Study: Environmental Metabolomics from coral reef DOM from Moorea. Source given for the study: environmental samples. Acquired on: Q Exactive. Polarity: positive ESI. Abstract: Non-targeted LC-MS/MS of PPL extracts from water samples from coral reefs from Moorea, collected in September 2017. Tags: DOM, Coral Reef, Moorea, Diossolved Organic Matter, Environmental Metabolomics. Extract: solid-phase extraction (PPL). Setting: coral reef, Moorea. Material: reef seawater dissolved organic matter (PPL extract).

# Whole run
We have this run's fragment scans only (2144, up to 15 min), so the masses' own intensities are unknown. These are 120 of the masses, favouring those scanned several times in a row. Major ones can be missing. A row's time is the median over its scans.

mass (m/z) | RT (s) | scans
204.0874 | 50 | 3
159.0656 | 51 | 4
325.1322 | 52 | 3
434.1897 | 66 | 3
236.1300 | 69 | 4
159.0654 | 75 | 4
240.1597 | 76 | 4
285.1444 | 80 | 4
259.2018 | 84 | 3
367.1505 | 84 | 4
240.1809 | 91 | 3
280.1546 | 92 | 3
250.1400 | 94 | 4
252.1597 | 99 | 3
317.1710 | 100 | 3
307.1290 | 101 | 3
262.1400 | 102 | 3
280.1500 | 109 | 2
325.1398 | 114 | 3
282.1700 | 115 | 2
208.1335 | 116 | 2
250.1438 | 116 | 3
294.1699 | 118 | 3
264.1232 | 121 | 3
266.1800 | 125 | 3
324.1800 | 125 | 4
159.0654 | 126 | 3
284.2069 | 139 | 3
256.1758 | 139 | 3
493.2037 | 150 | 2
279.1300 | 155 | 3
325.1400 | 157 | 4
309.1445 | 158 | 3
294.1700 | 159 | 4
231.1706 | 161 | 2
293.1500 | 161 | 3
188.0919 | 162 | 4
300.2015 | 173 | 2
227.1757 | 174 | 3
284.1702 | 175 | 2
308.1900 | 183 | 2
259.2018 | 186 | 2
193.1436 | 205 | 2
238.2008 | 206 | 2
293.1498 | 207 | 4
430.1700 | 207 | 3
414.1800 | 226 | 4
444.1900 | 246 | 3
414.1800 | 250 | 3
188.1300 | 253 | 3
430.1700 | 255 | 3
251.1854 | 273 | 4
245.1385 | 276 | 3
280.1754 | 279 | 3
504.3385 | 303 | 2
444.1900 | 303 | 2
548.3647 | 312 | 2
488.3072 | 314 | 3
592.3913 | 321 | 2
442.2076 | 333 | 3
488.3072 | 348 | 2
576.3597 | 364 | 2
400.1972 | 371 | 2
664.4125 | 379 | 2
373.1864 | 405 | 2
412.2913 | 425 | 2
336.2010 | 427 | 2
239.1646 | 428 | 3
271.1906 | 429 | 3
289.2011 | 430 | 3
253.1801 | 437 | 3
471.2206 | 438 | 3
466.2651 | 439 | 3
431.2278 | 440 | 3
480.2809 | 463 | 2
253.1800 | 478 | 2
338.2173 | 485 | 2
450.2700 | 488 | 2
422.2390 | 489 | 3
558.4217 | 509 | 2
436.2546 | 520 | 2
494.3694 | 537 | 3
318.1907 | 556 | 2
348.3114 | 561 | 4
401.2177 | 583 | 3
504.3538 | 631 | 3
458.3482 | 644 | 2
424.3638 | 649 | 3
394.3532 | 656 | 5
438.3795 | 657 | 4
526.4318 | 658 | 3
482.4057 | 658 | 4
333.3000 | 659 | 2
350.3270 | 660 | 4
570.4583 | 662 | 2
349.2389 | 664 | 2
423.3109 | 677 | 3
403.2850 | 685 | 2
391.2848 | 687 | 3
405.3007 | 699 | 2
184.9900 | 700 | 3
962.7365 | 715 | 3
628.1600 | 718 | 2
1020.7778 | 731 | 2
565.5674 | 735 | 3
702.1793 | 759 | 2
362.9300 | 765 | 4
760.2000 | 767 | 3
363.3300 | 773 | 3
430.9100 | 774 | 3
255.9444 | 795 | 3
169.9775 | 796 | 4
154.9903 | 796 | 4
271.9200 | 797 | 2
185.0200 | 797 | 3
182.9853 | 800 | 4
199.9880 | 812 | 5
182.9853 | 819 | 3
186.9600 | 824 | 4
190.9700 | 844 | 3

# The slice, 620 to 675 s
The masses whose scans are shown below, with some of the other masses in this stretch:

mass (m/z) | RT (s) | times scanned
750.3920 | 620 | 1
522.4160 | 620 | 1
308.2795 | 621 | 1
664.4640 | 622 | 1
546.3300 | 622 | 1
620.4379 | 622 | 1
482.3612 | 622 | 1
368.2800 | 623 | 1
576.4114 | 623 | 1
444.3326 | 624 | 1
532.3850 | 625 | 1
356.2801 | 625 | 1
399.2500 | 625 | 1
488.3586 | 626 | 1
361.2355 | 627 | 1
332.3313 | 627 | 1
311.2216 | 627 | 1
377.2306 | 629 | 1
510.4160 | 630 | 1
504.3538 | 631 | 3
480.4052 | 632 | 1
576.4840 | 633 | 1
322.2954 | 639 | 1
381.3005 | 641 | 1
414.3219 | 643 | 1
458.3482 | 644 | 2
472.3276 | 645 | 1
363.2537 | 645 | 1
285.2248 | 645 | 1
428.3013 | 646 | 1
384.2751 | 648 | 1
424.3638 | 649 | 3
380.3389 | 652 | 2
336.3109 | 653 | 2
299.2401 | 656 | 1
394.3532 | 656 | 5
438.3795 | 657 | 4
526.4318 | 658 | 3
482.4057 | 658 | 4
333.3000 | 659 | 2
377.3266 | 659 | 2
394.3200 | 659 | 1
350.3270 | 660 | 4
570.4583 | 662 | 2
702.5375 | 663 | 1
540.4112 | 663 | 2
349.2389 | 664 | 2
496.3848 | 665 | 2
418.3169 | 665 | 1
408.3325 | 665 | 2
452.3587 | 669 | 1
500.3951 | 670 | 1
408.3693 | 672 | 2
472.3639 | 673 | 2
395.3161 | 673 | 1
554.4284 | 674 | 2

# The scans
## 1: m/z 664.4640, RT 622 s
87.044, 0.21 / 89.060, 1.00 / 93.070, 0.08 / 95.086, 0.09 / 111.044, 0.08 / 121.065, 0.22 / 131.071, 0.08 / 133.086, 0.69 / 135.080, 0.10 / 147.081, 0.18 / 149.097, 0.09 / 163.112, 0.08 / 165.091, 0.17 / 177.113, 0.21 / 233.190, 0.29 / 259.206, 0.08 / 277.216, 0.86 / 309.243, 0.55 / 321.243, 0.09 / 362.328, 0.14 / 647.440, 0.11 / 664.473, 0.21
Ion C34H66NO11+, likely [M+NH4]+ of C34H62O11; structure open.
Assigned peaks:
87.044: C4H7O2+
89.060: C4H9O2+
93.070: C7H9+
95.086: C7H11+
111.044: C6H7O2+
121.065: C8H9O+
131.071: C6H11O3+
133.086: C6H13O3+
135.080: C9H11O+
147.081: C10H11O+
149.097: C10H13O+
163.112: C11H15O+
165.091: C10H13O2+
177.113: C8H17O4+
233.190: C16H25O+
259.206: C18H27O+
277.216: C18H29O2+
309.243: C19H33O3+
321.243: C20H33O3+
362.328: C20H44NO4+
647.440: C34H63O11+ loss of NH3
Candidates for C34H62O11 [M+NH4]+, with the chance of each:
Oxtoxynol-10, CC(C)(C)CC(C)(C)c1ccc(OCCOCCOCCOCCOCCOCCOCCOCCOCCOCCO)cc1 13%
CCCCCCCCc1ccc(OCCOCCOCCOCCOCCOCCOCCOCCOCCOCCO)cc1 7%
none of these 80%

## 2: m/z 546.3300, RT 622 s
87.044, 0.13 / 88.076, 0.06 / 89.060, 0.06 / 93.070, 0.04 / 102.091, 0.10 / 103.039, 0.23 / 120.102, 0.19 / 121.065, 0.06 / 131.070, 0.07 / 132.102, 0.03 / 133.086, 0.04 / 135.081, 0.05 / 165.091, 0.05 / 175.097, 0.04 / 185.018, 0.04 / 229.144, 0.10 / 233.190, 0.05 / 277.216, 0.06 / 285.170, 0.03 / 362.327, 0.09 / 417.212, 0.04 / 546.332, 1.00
Low-mass fragments fit 135.081 C9H11O+, 133.086 C6H13O3+, 132.102 C6H14NO2+, 131.070 C6H11O3+, 121.065 C8H9O+, 120.102 C5H14NO2+, 103.039 C4H7O3+, 102.091 C5H12NO+, 93.070 C7H9+, 89.060 C4H9O2+, 88.076 C4H10NO+, 87.044 C4H7O2+. Often a marker: 133.086 (polyethylene glycol unit), 89.060 (polyethylene glycol unit); isomers are possible. Formula: undetermined. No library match.

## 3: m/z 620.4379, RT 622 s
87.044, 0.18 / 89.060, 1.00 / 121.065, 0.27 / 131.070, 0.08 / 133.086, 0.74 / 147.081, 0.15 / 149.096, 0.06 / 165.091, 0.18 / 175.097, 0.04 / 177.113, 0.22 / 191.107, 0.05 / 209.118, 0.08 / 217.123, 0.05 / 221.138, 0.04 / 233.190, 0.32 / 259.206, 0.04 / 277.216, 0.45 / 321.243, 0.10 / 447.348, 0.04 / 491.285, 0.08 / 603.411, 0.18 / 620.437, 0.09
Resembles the [M+NH4]+ spectrum of Nonoxynol-9 (CCCCCCCCCc1ccc(OCCOCCOCCOCCOCCOCCOCCOCCOCCO)cc1, m/z 634.4525); the precursor differs by -CH2. (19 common, 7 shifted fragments) Likely C32H58O10, observed as [M+NH4]+. Most simply one CH2 fewer (demethylated form or lower homolog), position undetermined. The formula is firmer than the structure.
Assigned peaks:
87.044: C4H7O2+
89.060: C4H9O2+
121.065: C8H9O+
131.070: C6H11O3+
133.086: C6H13O3+
147.081: C10H11O+
149.096: C10H13O+
165.091: C10H13O2+
175.097: C8H15O4+
177.113: C8H17O4+
191.107: C12H15O2+
209.118: C12H17O3+
221.138: C10H21O5+
233.190: C16H25O+
259.206: C18H27O+
277.216: C18H29O2+
321.243: C20H33O3+
491.285: C24H43O10+
603.411: C32H59O10+ loss of NH3
620.437: precursor

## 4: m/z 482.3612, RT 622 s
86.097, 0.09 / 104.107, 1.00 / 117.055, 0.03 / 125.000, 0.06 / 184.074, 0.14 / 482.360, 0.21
Likely the lipid LPC O-16:0 (C24H52NO6P, [M+H]+).
Assigned peaks:
86.097: C5H12N+
104.107: C5H14NO+
125.000: C2H6O4P+
184.074: C5H15NO4P+
482.360: precursor

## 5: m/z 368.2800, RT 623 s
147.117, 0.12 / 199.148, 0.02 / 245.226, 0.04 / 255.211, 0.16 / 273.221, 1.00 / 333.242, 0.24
Composition C21H38NO4+; not identified further. Class: Prenol lipids.
Assigned peaks:
147.117: C11H15+
245.226: C18H29+
255.211: C19H27+
273.221: C19H29O+
333.242: C21H33O3+ loss of H2O + NH3

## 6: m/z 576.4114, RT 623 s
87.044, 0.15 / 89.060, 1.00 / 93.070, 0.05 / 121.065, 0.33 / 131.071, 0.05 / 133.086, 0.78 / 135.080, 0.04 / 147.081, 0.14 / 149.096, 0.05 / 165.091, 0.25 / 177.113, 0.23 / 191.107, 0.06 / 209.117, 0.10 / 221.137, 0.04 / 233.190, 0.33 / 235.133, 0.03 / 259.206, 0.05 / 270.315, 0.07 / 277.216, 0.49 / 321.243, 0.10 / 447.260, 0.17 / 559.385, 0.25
Tentatively Anapoe-X-114, CC(C)(C)CC(C)(C)c1ccc(OCCOCCOCCOCCOCCOCCOCCOCCO)cc1 (C30H54O9, [M+NH4]+).
Assigned peaks:
87.044: C4H7O2+
89.060: C4H9O2+
93.070: C7H9+
121.065: C8H9O+
131.071: C6H11O3+
133.086: C6H13O3+
147.081: C10H11O+
149.096: C10H13O+
165.091: C10H13O2+
177.113: C8H17O4+
191.107: C12H15O2+
209.117: C12H17O3+
233.190: C16H25O+
259.206: C18H27O+
270.315: C18H40N+
277.216: C18H29O2+
447.260: C22H39O9+
559.385: C30H55O9+ loss of NH3
Candidates for C30H54O9 [M+NH4]+, with the chance of each:
Anapoe-X-114, CC(C)(C)CC(C)(C)c1ccc(OCCOCCOCCOCCOCCOCCOCCOCCO)cc1 53%
CCCCCCCCc1ccc(OCCOCCOCCOCCOCCOCCOCCOCCO)cc1 11%
none of these 36%

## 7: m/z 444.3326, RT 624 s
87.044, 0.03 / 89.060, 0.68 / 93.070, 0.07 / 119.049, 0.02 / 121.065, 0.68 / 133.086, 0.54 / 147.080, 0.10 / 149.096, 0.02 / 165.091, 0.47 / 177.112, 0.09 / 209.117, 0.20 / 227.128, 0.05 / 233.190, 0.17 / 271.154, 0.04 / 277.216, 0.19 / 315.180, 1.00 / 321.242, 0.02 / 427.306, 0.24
[M+NH4]+ of C24H42O6, probably CC(C)(C)CC(C)(C)c1ccc(OCCOCCOCCOCCOCCO)cc1. Class: Benzene and substituted derivatives.
Assigned peaks:
93.070: C7H9+
121.065: C8H9O+
147.080: C10H11O+
165.091: C10H13O2+
209.117: C12H17O3+
227.128: C12H19O4+
233.190: C16H25O+
315.180: C16H27O6+
427.306: C24H43O6+ loss of NH3
Candidates for C24H42O6 [M+NH4]+, with the chance of each:
CC(C)(C)CC(C)(C)c1ccc(OCCOCCOCCOCCOCCO)cc1 77%
none of these 23%

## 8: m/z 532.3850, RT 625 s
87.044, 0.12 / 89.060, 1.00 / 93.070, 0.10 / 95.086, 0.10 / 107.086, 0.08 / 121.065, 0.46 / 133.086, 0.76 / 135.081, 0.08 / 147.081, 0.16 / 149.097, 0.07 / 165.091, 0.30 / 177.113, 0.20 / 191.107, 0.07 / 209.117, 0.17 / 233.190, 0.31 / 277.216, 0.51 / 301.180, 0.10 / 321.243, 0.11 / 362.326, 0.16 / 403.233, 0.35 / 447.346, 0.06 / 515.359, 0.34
[M+NH4]+ of C28H50O8, probably CC(C)(C)CC(C)(C)c1ccc(OCCOCCOCCOCCOCCOCCOCCO)cc1. Class: Benzene and substituted derivatives.
Assigned peaks:
87.044: C4H7O2+
93.070: C7H9+
95.086: C7H11+
107.086: C8H11+
121.065: C8H9O+
135.081: C9H11O+
147.081: C10H11O+
149.097: C10H13O+
165.091: C10H13O2+
191.107: C12H15O2+
209.117: C12H17O3+
233.190: C16H25O+
277.216: C18H29O2+
362.326: C20H44NO4+
403.233: C20H35O8+
515.359: C28H51O8+ loss of NH3
Candidates for C28H50O8 [M+NH4]+, with the chance of each:
CC(C)(C)CC(C)(C)c1ccc(OCCOCCOCCOCCOCCOCCOCCO)cc1 76%
none of these 24%

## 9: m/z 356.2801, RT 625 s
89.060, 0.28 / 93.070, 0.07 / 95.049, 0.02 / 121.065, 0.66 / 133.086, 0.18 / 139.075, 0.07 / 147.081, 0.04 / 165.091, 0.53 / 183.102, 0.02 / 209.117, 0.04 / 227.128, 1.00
Composition C20H38NO4+; not identified further.
Assigned peaks:
93.070: C7H9+
121.065: C8H9O+
139.075: C8H11O2+
165.091: C10H13O2+
227.128: C12H19O4+

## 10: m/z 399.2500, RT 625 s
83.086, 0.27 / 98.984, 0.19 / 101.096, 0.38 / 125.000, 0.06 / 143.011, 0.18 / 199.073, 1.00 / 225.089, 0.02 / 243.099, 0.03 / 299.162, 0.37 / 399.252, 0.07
[M+H]+ of Tri(butoxyethyl)phosphate (C18H39O7P); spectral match. CCCCOCCOP(=O)(OCCOCCCC)OCCOCCCC.
Assigned peaks:
83.086: C6H11+
98.984: H4O4P+
101.096: C6H13O+
125.000: C2H6O4P+
143.011: C2H8O5P+
199.073: C6H16O5P+
225.089: C8H18O5P+
243.099: C8H20O6P+
299.162: C12H28O6P+
399.252: precursor

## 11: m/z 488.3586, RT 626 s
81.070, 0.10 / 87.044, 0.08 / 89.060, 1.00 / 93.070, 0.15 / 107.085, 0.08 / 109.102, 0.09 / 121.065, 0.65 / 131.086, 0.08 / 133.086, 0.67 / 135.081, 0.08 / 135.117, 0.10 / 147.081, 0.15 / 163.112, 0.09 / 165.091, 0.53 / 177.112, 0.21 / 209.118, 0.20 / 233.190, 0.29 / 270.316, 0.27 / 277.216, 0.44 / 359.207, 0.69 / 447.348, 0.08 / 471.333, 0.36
Composition C26H50NO7+; not identified further. Class: Benzene and substituted derivatives.
Assigned peaks:
81.070: C6H9+
87.044: C4H7O2+
93.070: C7H9+
107.085: C8H11+
109.102: C8H13+
121.065: C8H9O+
131.086: C10H11+
135.081: C9H11O+
135.117: C10H15+
147.081: C10H11O+
163.112: C11H15O+
165.091: C10H13O2+
209.118: C12H17O3+
233.190: C16H25O+
270.316: C18H40N+
359.207: C18H31O7+
471.333: C26H47O7+ loss of NH3

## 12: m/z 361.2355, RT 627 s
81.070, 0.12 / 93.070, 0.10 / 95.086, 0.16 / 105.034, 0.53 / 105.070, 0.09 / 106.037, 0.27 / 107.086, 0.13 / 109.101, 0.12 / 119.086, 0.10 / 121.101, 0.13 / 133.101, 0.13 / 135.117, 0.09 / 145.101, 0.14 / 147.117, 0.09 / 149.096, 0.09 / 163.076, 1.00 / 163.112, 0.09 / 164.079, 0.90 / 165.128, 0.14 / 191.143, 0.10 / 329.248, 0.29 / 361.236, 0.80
Ion C20H34NaO4+, likely [M+Na]+ of C20H34O4; structure open.
Assigned peaks:
81.070: C6H9+
93.070: C7H9+
95.086: C7H11+
105.034: C7H5O+
105.070: C8H9+
107.086: C8H11+
109.101: C8H13+
119.086: C9H11+
121.101: C9H13+
133.101: C10H13+
135.117: C10H15+
145.101: C11H13+
147.117: C11H15+
149.096: C10H13O+
163.076: C10H11O2+
163.112: C11H15O+
165.128: C11H17O+
191.143: C13H19O+
361.236: precursor

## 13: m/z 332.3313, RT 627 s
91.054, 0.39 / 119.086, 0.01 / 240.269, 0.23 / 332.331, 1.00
Benzyl-dimethyl-tetradecylammonium, CCCCCCCCCCCCCC[N+](C)(C)Cc1ccccc1 or a close isomer (C23H42N, [M]+). Class: Benzene and substituted derivatives.
Assigned peaks:
91.054: C7H7+
240.269: C16H34N+ loss of C7H8
332.331: precursor

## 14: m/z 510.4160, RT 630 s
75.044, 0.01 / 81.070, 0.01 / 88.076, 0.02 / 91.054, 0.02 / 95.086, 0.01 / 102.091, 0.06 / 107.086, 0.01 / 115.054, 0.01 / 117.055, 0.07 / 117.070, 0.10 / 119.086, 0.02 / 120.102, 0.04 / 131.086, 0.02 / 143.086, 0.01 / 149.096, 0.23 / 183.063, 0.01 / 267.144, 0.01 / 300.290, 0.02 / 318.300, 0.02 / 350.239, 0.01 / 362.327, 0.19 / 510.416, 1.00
Composition C30H56NO5+; not identified further.
Assigned peaks:
75.044: C3H7O2+
81.070: C6H9+
88.076: C4H10NO+
91.054: C7H7+
95.086: C7H11+
102.091: C5H12NO+
107.086: C8H11+
115.054: C9H7+
117.055: C5H9O3+
117.070: C9H9+
119.086: C9H11+
120.102: C5H14NO2+
131.086: C10H11+
143.086: C11H11+
149.096: C10H13O+
300.290: C18H38NO2+
318.300: C18H40NO3+
362.327: C20H44NO4+
510.416: precursor

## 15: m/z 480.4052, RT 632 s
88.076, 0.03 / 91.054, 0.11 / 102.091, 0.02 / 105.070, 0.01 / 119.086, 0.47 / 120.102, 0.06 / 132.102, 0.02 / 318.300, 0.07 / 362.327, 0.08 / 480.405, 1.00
Composition C29H54NO4+; not identified further.
Assigned peaks:
88.076: C4H10NO+
91.054: C7H7+
102.091: C5H12NO+
119.086: C9H11+
120.102: C5H14NO2+
132.102: C6H14NO2+
318.300: C18H40NO3+
362.327: C20H44NO4+
480.405: precursor

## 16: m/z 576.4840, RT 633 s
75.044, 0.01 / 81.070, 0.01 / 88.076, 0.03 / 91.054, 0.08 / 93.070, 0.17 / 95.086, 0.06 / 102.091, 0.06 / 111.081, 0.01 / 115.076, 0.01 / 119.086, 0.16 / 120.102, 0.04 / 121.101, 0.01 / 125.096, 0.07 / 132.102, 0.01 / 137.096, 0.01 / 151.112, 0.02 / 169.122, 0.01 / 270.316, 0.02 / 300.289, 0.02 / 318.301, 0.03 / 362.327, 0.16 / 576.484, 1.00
Precursor ion composition C32H66NO7+; no structure assigned.
Assigned peaks:
75.044: C3H7O2+
81.070: C6H9+
91.054: C7H7+
93.070: C7H9+
95.086: C7H11+
111.081: C7H11O+
115.076: C6H11O2+
119.086: C9H11+
125.096: C8H13O+
151.112: C10H15O+
270.316: C18H40N+
300.289: C18H38NO2+
318.301: C18H40NO3+
362.327: C20H44NO4+
576.484: precursor

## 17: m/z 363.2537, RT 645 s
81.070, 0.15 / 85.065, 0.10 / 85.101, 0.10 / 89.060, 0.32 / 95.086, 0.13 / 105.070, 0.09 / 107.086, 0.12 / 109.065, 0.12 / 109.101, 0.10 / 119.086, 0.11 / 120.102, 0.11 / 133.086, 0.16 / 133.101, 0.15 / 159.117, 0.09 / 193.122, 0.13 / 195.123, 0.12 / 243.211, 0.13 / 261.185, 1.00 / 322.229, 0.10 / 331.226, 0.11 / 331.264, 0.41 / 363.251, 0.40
Composition C22H35O4+; not identified further.
Assigned peaks:
81.070: C6H9+
85.065: C5H9O+
85.101: C6H13+
95.086: C7H11+
105.070: C8H9+
107.086: C8H11+
109.065: C7H9O+
109.101: C8H13+
119.086: C9H11+
133.101: C10H13+
159.117: C12H15+
193.122: C12H17O2+
243.211: C18H27+
261.185: C17H25O2+
331.226: C21H31O3+ loss of CH4O
363.251: precursor

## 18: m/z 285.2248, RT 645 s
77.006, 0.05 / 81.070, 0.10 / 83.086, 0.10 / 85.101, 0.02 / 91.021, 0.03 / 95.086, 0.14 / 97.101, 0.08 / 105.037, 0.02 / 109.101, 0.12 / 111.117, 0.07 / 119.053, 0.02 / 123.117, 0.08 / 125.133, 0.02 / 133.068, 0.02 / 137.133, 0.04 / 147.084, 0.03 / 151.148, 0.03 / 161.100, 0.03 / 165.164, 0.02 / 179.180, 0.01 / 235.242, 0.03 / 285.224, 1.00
Ion C17H33OS+, likely [M+H]+ of C17H32OS; structure open.
Assigned peaks:
77.006: C2H5OS+
81.070: C6H9+
83.086: C6H11+
85.101: C6H13+
91.021: C3H7OS+
95.086: C7H11+
97.101: C7H13+
105.037: C4H9OS+
109.101: C8H13+
111.117: C8H15+
119.053: C5H11OS+
123.117: C9H15+
125.133: C9H17+
133.068: C6H13OS+
137.133: C10H17+
147.084: C7H15OS+
151.148: C11H19+
161.100: C8H17OS+
165.164: C12H21+
179.180: C13H23+
235.242: C17H31+ loss of H2OS
285.224: precursor

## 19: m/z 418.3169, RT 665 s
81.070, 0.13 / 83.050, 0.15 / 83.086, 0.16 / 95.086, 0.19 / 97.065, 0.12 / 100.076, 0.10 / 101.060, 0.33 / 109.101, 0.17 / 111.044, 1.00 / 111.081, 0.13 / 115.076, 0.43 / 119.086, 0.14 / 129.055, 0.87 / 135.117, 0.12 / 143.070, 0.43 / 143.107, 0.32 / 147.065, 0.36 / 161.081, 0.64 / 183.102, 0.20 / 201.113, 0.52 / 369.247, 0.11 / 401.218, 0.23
Ion C22H44NO6+, likely [M+NH4]+ of C22H40O6; structure open. Class: Fatty Acyls.
Assigned peaks:
81.070: C6H9+
83.050: C5H7O+
83.086: C6H11+
95.086: C7H11+
97.065: C6H9O+
101.060: C5H9O2+
109.101: C8H13+
111.044: C6H7O2+
111.081: C7H11O+
115.076: C6H11O2+
119.086: C9H11+
129.055: C6H9O3+
135.117: C10H15+
143.070: C7H11O3+
143.107: C8H15O2+
147.065: C6H11O4+
161.081: C7H13O4+
183.102: C10H15O3+
201.113: C10H17O4+

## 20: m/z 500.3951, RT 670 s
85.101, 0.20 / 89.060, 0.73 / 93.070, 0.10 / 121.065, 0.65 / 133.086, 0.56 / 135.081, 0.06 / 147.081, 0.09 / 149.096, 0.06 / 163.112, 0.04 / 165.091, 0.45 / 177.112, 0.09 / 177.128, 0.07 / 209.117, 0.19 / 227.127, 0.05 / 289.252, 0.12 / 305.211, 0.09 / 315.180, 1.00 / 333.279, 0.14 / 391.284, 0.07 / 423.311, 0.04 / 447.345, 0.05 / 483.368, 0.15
Composition C28H54NO6+; not identified further. Class: Benzene and substituted derivatives.
Assigned peaks:
85.101: C6H13+
93.070: C7H9+
121.065: C8H9O+
135.081: C9H11O+
147.081: C10H11O+
149.096: C10H13O+
165.091: C10H13O2+
177.128: C12H17O+
209.117: C12H17O3+
227.127: C12H19O4+
315.180: C16H27O6+
483.368: C28H51O6+ loss of NH3

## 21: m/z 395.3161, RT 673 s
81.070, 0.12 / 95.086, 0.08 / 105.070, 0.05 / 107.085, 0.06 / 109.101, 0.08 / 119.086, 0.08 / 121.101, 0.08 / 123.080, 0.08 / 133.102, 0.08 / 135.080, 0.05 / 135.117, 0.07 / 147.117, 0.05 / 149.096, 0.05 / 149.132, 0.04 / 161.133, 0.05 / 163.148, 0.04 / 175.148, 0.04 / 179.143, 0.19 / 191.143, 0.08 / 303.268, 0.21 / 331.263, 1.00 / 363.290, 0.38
Composition C24H43O4+; not identified further.
Assigned peaks:
81.070: C6H9+
95.086: C7H11+
105.070: C8H9+
107.085: C8H11+
109.101: C8H13+
119.086: C9H11+
121.101: C9H13+
123.080: C8H11O+
133.102: C10H13+
135.080: C9H11O+
135.117: C10H15+
147.117: C11H15+
149.096: C10H13O+
149.132: C11H17+
161.133: C12H17+
163.148: C12H19+
175.148: C13H19+
179.143: C12H19O+
191.143: C13H19O+
303.268: C21H35O+ loss of C3H8O3
331.263: C22H35O2+
363.290: C23H39O3+ loss of CH4O

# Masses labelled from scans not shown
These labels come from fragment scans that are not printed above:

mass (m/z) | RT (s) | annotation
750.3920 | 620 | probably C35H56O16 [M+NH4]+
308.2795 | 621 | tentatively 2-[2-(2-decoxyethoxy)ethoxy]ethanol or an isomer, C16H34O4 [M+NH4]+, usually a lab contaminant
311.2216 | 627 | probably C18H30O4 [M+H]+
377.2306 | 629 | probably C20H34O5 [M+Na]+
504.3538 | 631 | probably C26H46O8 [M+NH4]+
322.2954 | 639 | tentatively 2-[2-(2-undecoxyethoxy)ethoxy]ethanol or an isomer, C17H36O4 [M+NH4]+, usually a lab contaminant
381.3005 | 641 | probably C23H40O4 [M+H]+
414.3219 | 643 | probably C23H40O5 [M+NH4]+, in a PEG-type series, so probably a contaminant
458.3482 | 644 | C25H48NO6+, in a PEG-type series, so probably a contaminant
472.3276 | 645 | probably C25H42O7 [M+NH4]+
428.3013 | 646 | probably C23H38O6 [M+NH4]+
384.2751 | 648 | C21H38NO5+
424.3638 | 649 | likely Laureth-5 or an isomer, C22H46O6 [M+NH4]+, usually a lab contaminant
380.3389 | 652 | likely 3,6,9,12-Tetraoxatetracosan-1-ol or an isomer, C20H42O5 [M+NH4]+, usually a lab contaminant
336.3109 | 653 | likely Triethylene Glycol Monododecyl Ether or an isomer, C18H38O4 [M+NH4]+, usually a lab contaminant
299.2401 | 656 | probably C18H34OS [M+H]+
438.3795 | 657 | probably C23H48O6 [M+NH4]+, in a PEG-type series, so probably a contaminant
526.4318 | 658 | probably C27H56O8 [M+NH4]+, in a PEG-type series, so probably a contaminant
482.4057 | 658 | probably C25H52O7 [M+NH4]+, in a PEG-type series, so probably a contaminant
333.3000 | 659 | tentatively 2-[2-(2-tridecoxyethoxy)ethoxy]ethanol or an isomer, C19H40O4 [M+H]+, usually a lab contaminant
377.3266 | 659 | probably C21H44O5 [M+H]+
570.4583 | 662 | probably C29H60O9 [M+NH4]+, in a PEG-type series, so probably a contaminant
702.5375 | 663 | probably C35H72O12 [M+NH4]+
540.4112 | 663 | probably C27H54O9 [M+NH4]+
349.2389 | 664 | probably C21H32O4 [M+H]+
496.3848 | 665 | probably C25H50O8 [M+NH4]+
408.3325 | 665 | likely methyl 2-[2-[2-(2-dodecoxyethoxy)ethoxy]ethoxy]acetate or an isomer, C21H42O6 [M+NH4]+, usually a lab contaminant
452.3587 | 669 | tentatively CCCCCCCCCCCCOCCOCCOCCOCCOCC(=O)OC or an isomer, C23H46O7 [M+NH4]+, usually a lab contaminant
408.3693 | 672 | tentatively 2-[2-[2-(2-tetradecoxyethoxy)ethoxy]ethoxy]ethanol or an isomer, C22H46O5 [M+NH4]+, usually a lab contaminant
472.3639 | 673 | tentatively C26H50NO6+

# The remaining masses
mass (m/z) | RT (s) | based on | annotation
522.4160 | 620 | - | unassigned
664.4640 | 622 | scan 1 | probably C34H62O11 [M+NH4]+, in a PEG-type series, so probably a contaminant
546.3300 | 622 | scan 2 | unassigned
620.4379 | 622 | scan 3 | probably C32H58O10 [M+NH4]+, in a PEG-type series, so probably a contaminant
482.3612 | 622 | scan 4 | likely LPC O-16:0, C24H52NO6P [M+H]+
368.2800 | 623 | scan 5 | C21H38NO4+
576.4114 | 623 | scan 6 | tentatively Anapoe-X-114, C30H54O9 [M+NH4]+, usually a lab contaminant
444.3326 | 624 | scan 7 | likely CC(C)(C)CC(C)(C)c1ccc(OCCOCCOCCOCCOCCO)cc1, C24H42O6 [M+NH4]+, usually a lab contaminant
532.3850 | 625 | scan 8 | likely CC(C)(C)CC(C)(C)c1ccc(OCCOCCOCCOCCOCCOCCOCCO)cc1, C28H50O8 [M+NH4]+, usually a lab contaminant
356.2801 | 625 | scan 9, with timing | probably [M+NH4]+ of the molecule that gives 361.2355 (C20H34O4)
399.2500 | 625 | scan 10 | putatively Tri(butoxyethyl)phosphate, C18H39O7P [M+H]+, usually a lab contaminant
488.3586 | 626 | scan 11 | C26H50NO7+, in a PEG-type series, so probably a contaminant
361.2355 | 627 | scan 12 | probably C20H34O4 [M+Na]+
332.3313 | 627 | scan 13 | Benzyl-dimethyl-tetradecylammonium or an isomer, C23H42N [M]+, usually a lab contaminant
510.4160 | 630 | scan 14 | C30H56NO5+
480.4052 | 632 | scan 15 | C29H54NO4+
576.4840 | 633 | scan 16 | C32H66NO7+
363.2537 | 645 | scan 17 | C22H35O4+
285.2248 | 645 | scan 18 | probably C17H32OS [M+H]+
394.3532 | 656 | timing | probably [M+NH4]+ of the molecule that gives 377.3266 (C21H44O5)
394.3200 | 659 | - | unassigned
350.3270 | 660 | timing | probably [M+NH4]+ of the molecule that gives 333.3000 (tentatively 2-[2-(2-tridecoxyethoxy)ethoxy]ethanol or an isomer), usually a lab contaminant
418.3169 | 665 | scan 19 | probably C22H40O6 [M+NH4]+
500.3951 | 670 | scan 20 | C28H54NO6+
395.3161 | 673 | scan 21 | C24H43O4+
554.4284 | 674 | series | probably an ethoxylated polymer, in a series 44.026 Da apart in neutral mass

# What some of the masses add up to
- At 627 s, 2 masses probably come from one molecule, C20H34O4: 361.2355 [M+Na]+ and 356.2801 [M+NH4]+.
- At 659 s, 2 masses probably come from one molecule, tentatively 2-[2-(2-tridecoxyethoxy)ethoxy]ethanol or an isomer (C19H40O4), usually a lab contaminant: 333.3000 [M+H]+ and 350.3270 [M+NH4]+.
- At 659 s, 2 masses probably come from one molecule, C21H44O5: 377.3266 [M+H]+ and 394.3532 [M+NH4]+.